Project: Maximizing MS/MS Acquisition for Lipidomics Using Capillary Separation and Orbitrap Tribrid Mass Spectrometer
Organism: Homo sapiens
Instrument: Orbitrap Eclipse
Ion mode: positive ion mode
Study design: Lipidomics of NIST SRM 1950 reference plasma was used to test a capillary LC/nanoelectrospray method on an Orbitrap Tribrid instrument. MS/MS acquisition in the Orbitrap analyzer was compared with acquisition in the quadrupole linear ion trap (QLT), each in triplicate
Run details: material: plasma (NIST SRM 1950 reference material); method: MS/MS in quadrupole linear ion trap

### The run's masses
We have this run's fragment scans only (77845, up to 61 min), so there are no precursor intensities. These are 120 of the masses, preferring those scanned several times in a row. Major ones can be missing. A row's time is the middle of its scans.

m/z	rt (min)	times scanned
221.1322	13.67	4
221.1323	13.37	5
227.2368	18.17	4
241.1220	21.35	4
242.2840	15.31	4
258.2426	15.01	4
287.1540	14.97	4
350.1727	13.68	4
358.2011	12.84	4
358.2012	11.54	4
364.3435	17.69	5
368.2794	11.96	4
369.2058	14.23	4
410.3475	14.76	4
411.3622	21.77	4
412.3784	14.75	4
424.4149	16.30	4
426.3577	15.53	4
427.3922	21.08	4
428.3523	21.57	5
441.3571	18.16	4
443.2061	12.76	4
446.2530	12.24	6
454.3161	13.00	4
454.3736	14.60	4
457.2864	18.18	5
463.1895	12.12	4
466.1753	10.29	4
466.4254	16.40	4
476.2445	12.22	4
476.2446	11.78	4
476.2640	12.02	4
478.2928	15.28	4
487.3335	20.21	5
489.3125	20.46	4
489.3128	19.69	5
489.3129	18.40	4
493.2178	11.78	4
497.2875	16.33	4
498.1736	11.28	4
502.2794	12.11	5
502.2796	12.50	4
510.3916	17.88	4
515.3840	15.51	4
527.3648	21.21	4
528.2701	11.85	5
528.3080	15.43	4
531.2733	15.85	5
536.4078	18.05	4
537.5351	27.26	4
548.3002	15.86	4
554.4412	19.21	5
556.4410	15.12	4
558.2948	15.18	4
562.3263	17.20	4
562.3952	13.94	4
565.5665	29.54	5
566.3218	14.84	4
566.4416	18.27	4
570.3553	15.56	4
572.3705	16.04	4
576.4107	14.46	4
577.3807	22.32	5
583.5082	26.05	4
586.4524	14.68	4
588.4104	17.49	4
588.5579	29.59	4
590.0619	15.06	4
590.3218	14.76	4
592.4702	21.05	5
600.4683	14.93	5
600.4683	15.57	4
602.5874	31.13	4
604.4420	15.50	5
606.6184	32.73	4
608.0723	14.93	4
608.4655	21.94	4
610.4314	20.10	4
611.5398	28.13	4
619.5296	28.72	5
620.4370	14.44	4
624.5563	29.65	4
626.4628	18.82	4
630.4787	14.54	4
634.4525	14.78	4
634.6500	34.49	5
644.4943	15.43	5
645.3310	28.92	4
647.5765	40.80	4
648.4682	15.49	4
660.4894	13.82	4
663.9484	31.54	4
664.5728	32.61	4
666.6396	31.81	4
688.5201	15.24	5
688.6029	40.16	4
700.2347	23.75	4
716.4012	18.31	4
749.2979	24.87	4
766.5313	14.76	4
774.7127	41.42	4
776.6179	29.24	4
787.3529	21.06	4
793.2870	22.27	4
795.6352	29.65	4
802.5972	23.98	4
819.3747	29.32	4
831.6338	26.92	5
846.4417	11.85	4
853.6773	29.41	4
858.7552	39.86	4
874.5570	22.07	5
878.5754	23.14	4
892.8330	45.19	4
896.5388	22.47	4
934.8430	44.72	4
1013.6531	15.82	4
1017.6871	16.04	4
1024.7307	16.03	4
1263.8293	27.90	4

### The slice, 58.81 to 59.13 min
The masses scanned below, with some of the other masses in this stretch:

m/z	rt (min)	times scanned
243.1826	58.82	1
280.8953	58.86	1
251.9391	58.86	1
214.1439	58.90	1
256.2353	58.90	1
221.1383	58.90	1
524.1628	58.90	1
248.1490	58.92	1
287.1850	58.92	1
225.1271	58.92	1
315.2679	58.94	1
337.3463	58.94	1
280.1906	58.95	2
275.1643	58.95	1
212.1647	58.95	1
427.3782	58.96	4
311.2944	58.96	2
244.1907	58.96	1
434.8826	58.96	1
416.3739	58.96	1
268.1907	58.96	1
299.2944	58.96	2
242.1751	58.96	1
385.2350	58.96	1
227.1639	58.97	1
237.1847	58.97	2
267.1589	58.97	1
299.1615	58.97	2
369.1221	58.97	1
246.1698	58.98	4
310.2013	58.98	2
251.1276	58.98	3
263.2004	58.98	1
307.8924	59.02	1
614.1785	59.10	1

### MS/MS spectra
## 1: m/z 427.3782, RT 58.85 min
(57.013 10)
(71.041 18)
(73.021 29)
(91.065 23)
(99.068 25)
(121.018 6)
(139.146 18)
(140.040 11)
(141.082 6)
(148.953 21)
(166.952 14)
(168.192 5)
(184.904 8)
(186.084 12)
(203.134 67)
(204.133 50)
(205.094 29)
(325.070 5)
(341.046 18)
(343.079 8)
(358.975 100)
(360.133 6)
The ion is C26H51O4+. A better scan would help confirm this. Much of the strong signal is not assigned to this ion.

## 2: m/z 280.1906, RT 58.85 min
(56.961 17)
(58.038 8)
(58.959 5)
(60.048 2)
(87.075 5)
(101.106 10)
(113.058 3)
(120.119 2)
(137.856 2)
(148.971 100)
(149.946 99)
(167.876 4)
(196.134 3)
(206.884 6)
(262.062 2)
Ion formula probably C16H26NO3+. Much of the strong signal is not assigned to this ion.

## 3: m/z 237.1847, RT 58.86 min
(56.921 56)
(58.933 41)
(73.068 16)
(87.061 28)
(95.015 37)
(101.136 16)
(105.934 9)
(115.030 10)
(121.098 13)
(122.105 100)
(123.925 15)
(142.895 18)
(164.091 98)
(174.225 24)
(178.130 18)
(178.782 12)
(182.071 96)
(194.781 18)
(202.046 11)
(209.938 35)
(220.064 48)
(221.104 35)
Ion formula probably C15H25O2+. Much of the strong signal is not assigned to this ion.

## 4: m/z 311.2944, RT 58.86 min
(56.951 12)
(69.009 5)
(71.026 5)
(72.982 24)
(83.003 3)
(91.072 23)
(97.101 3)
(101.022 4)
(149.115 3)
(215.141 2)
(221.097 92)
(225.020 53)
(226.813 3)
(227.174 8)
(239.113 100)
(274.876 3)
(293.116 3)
Ion formula probably C20H39O2+. Much of the strong signal is not assigned to this ion.

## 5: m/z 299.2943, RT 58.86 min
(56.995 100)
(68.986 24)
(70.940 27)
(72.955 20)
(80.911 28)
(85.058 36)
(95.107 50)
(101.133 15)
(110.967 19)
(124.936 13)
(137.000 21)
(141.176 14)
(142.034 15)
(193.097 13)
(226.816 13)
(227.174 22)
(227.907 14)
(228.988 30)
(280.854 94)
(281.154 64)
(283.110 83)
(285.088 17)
Ion formula probably C19H39O2+.

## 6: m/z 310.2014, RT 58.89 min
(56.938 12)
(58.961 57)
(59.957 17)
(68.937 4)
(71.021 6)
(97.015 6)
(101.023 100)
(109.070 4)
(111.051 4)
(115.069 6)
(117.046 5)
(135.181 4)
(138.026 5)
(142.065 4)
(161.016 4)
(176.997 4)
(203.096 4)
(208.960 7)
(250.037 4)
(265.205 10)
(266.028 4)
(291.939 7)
The ion is C17H28NO4+.
Annotated peaks: 101.023 C4H5O3+

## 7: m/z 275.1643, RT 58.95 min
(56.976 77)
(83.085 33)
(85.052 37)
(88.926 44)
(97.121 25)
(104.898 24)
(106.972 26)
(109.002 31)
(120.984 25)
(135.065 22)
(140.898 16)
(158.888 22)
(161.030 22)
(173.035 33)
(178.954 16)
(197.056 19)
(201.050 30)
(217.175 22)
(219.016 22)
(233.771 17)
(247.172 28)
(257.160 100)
Ion formula probably C17H23O3+. A better scan would help confirm this. Much of the strong signal is not assigned to this ion.

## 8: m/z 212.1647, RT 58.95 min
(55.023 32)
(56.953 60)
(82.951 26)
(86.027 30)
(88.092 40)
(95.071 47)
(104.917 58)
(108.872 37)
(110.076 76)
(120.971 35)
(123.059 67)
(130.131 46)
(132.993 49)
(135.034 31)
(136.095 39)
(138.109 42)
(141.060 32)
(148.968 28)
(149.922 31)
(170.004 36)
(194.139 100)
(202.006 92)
Ion formula probably C12H22NO2+. Much of the strong signal is not assigned to this ion.

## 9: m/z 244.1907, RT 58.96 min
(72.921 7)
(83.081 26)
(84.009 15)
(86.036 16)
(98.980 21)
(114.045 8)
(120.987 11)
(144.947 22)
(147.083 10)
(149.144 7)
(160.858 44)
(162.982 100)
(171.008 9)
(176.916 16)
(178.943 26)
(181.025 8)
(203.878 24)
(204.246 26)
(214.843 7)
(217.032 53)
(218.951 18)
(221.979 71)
Ion formula probably C13H26NO3+. Much of the strong signal is not assigned to this ion.

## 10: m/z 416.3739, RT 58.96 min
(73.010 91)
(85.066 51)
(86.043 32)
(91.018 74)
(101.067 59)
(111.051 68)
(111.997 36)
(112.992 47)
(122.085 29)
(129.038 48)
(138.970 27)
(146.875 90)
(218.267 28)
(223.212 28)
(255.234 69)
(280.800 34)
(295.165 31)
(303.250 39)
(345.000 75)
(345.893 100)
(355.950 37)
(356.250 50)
Ion formula probably C24H50NO4+. Much of the strong signal is not assigned to this ion.

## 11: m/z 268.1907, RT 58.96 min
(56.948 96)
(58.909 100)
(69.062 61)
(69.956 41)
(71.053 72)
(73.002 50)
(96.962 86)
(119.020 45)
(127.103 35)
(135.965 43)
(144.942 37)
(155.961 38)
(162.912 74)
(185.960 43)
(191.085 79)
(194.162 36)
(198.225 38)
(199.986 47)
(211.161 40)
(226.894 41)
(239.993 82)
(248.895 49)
Ion formula probably C15H26NO3+. Much of the strong signal is not assigned to this ion.

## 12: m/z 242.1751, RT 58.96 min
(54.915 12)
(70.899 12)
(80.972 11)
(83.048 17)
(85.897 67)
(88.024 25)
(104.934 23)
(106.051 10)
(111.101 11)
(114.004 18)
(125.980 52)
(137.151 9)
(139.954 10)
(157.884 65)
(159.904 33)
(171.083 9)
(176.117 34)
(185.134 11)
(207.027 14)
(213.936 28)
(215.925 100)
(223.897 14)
Ion formula probably C13H24NO3+. Much of the strong signal is not assigned to this ion.

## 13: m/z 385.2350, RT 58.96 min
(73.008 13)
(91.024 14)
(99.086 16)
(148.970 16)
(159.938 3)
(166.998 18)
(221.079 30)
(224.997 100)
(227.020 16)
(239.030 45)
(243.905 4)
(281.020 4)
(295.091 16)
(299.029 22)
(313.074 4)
The ion is C22H34NaO4+. This ion alone may not settle the call. Much of the strong signal is not assigned to this ion.

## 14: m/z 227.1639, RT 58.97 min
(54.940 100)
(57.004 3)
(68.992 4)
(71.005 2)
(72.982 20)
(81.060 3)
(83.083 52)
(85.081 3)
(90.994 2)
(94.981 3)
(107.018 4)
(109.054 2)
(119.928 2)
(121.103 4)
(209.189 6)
The ion is C13H23O3+. A better scan would help confirm this. Much of the strong signal is not assigned to this ion.

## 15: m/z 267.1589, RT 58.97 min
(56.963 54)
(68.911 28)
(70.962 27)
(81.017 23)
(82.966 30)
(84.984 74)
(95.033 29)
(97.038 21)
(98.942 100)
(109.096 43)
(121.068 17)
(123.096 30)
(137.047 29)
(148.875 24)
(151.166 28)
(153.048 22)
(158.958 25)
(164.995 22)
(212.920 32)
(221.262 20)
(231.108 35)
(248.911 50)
Ion formula probably C15H23O4+. Much of the strong signal is not assigned to this ion.

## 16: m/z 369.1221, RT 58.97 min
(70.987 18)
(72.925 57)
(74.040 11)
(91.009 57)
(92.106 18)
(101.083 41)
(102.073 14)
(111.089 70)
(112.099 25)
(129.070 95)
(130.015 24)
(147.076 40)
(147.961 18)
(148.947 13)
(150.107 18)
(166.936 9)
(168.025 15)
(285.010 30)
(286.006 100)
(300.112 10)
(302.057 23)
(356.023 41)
Unknown.

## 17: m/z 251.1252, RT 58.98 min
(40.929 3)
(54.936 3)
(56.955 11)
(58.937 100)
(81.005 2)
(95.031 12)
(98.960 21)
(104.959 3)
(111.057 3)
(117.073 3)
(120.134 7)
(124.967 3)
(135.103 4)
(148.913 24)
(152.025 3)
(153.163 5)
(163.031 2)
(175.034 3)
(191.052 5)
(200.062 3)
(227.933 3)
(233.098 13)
Ion formula probably C12H20NaO4+. This ion alone may not settle the call. Much of the strong signal is not assigned to this ion.

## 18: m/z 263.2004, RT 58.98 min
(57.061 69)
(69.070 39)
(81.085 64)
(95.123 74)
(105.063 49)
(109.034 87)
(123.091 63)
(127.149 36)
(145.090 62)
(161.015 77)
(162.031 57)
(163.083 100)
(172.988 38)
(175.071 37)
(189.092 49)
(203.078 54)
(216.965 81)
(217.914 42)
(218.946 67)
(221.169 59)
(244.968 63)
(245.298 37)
Ion formula probably C17H27O2+. Much of the strong signal is not assigned to this ion.

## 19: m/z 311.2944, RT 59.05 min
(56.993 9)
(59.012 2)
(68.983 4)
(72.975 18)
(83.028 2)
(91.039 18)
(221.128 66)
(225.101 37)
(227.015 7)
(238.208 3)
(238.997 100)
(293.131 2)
Ion formula probably C20H39O2+. Much of the strong signal is not assigned to this ion.

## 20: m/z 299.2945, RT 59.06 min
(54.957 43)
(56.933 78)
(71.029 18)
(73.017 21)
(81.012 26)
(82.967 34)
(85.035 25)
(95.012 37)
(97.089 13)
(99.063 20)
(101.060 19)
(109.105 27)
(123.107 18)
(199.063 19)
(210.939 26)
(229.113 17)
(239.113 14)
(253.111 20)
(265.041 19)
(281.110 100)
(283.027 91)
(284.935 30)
Ion formula probably C19H39O2+.

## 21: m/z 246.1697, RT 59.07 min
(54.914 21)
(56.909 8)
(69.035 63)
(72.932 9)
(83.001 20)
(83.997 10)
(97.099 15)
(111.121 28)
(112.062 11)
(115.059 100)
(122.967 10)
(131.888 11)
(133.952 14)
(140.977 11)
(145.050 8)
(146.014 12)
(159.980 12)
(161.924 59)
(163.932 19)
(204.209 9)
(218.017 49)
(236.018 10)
Ion formula probably C12H24NO4+. Much of the strong signal is not assigned to this ion.

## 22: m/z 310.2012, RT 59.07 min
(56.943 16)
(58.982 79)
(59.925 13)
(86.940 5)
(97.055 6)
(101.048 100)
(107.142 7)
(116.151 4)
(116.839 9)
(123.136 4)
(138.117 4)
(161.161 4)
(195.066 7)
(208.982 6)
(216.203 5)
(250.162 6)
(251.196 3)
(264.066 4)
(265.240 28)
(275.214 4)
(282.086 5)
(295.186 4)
Ion formula probably C17H28NO4+. A better scan would help confirm this. Much of the strong signal is not assigned to this ion.

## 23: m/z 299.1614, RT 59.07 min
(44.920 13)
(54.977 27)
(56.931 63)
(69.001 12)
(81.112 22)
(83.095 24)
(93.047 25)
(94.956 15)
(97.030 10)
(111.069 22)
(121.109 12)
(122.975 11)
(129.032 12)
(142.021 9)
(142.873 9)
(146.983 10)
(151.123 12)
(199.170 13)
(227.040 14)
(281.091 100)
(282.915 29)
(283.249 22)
Ion formula probably C17H24NaO3+. This ion alone may not settle the call.

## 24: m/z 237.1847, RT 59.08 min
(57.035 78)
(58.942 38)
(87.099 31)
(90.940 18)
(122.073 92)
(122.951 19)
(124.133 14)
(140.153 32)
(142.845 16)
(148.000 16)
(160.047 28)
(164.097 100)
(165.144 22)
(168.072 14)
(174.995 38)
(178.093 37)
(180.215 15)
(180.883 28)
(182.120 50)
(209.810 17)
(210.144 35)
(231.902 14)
Ion formula probably C15H25O2+. Much of the strong signal is not assigned to this ion.

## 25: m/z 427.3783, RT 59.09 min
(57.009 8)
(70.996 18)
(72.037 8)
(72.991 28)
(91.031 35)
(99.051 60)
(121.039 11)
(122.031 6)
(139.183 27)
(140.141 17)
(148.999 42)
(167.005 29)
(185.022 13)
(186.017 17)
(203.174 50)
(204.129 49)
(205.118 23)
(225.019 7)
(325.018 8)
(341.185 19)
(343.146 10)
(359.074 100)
The ion is C26H51O4+. A better scan would help confirm this. Much of the strong signal is not assigned to this ion.

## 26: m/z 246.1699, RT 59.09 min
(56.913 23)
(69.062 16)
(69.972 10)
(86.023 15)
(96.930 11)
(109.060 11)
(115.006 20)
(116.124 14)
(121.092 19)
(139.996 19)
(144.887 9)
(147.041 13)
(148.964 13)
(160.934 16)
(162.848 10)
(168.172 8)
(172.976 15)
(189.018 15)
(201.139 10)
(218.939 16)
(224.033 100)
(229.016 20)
Ion formula probably C12H24NO4+. Much of the strong signal is not assigned to this ion.

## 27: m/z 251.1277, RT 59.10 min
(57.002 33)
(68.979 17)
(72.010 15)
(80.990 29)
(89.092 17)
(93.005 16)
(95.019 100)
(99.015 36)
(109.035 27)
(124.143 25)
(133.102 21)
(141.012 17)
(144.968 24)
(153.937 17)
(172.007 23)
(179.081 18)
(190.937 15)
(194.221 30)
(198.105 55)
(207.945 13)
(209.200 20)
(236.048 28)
The ion is C14H19O4+. A better scan would help confirm this. Much of the strong signal is not assigned to this ion.

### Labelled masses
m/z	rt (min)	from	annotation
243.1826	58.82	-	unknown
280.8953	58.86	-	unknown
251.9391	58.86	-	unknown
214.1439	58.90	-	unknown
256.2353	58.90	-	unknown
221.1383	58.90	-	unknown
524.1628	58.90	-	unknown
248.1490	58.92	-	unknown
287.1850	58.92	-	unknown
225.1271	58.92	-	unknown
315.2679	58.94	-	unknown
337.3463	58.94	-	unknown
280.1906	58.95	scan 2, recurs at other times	tentatively C16H26NO3+ (the spectrum may be mixed) (perhaps background, or a peak's tail)
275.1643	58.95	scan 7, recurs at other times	tentatively C17H23O3+ (the spectrum may be mixed) (perhaps background, or a peak's tail)
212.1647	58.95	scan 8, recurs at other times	tentatively C12H22NO2+ (the spectrum may be mixed) (perhaps background, or a peak's tail)
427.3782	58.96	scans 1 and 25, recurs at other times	probably C26H51O4+ (the spectrum may be mixed) (perhaps background, or a peak's tail)
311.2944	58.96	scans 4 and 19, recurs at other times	tentatively C20H39O2+ (the spectrum may be mixed) (perhaps background, or a peak's tail)
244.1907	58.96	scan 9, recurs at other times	tentatively C13H26NO3+ (the spectrum may be mixed) (perhaps background, or a peak's tail)
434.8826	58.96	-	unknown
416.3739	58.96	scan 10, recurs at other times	tentatively C24H50NO4+ (the spectrum may be mixed) (perhaps background, or a peak's tail)
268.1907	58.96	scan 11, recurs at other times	tentatively C15H26NO3+ (the spectrum may be mixed) (perhaps background, or a peak's tail)
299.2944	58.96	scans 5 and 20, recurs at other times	tentatively C19H39O2+ (perhaps background, or a peak's tail)
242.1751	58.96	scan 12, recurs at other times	tentatively C13H24NO3+ (the spectrum may be mixed) (perhaps background, or a peak's tail)
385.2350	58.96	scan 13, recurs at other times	probably C22H34NaO4+ (the spectrum may be mixed) (perhaps background, or a peak's tail)
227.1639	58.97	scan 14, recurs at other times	probably C13H23O3+ (the spectrum may be mixed) (perhaps background, or a peak's tail)
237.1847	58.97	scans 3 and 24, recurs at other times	tentatively C15H25O2+ (the spectrum may be mixed) (perhaps background, or a peak's tail)
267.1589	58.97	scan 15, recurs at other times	tentatively C15H23O4+ (the spectrum may be mixed) (perhaps background, or a peak's tail)
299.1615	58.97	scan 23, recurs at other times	tentatively C17H24NaO3+ (perhaps background, or a peak's tail)
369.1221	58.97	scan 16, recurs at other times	unknown (perhaps background, or a peak's tail)
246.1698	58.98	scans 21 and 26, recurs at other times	tentatively C12H24NO4+ (the spectrum may be mixed) (perhaps background, or a peak's tail)
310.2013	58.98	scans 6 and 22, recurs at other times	C17H28NO4+ (perhaps background, or a peak's tail)
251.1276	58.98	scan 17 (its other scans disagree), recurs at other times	tentatively C12H20NaO4+ (the spectrum may be mixed) (perhaps background, or a peak's tail)
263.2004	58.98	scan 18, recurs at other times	tentatively C17H27O2+ (the spectrum may be mixed) (perhaps background, or a peak's tail)
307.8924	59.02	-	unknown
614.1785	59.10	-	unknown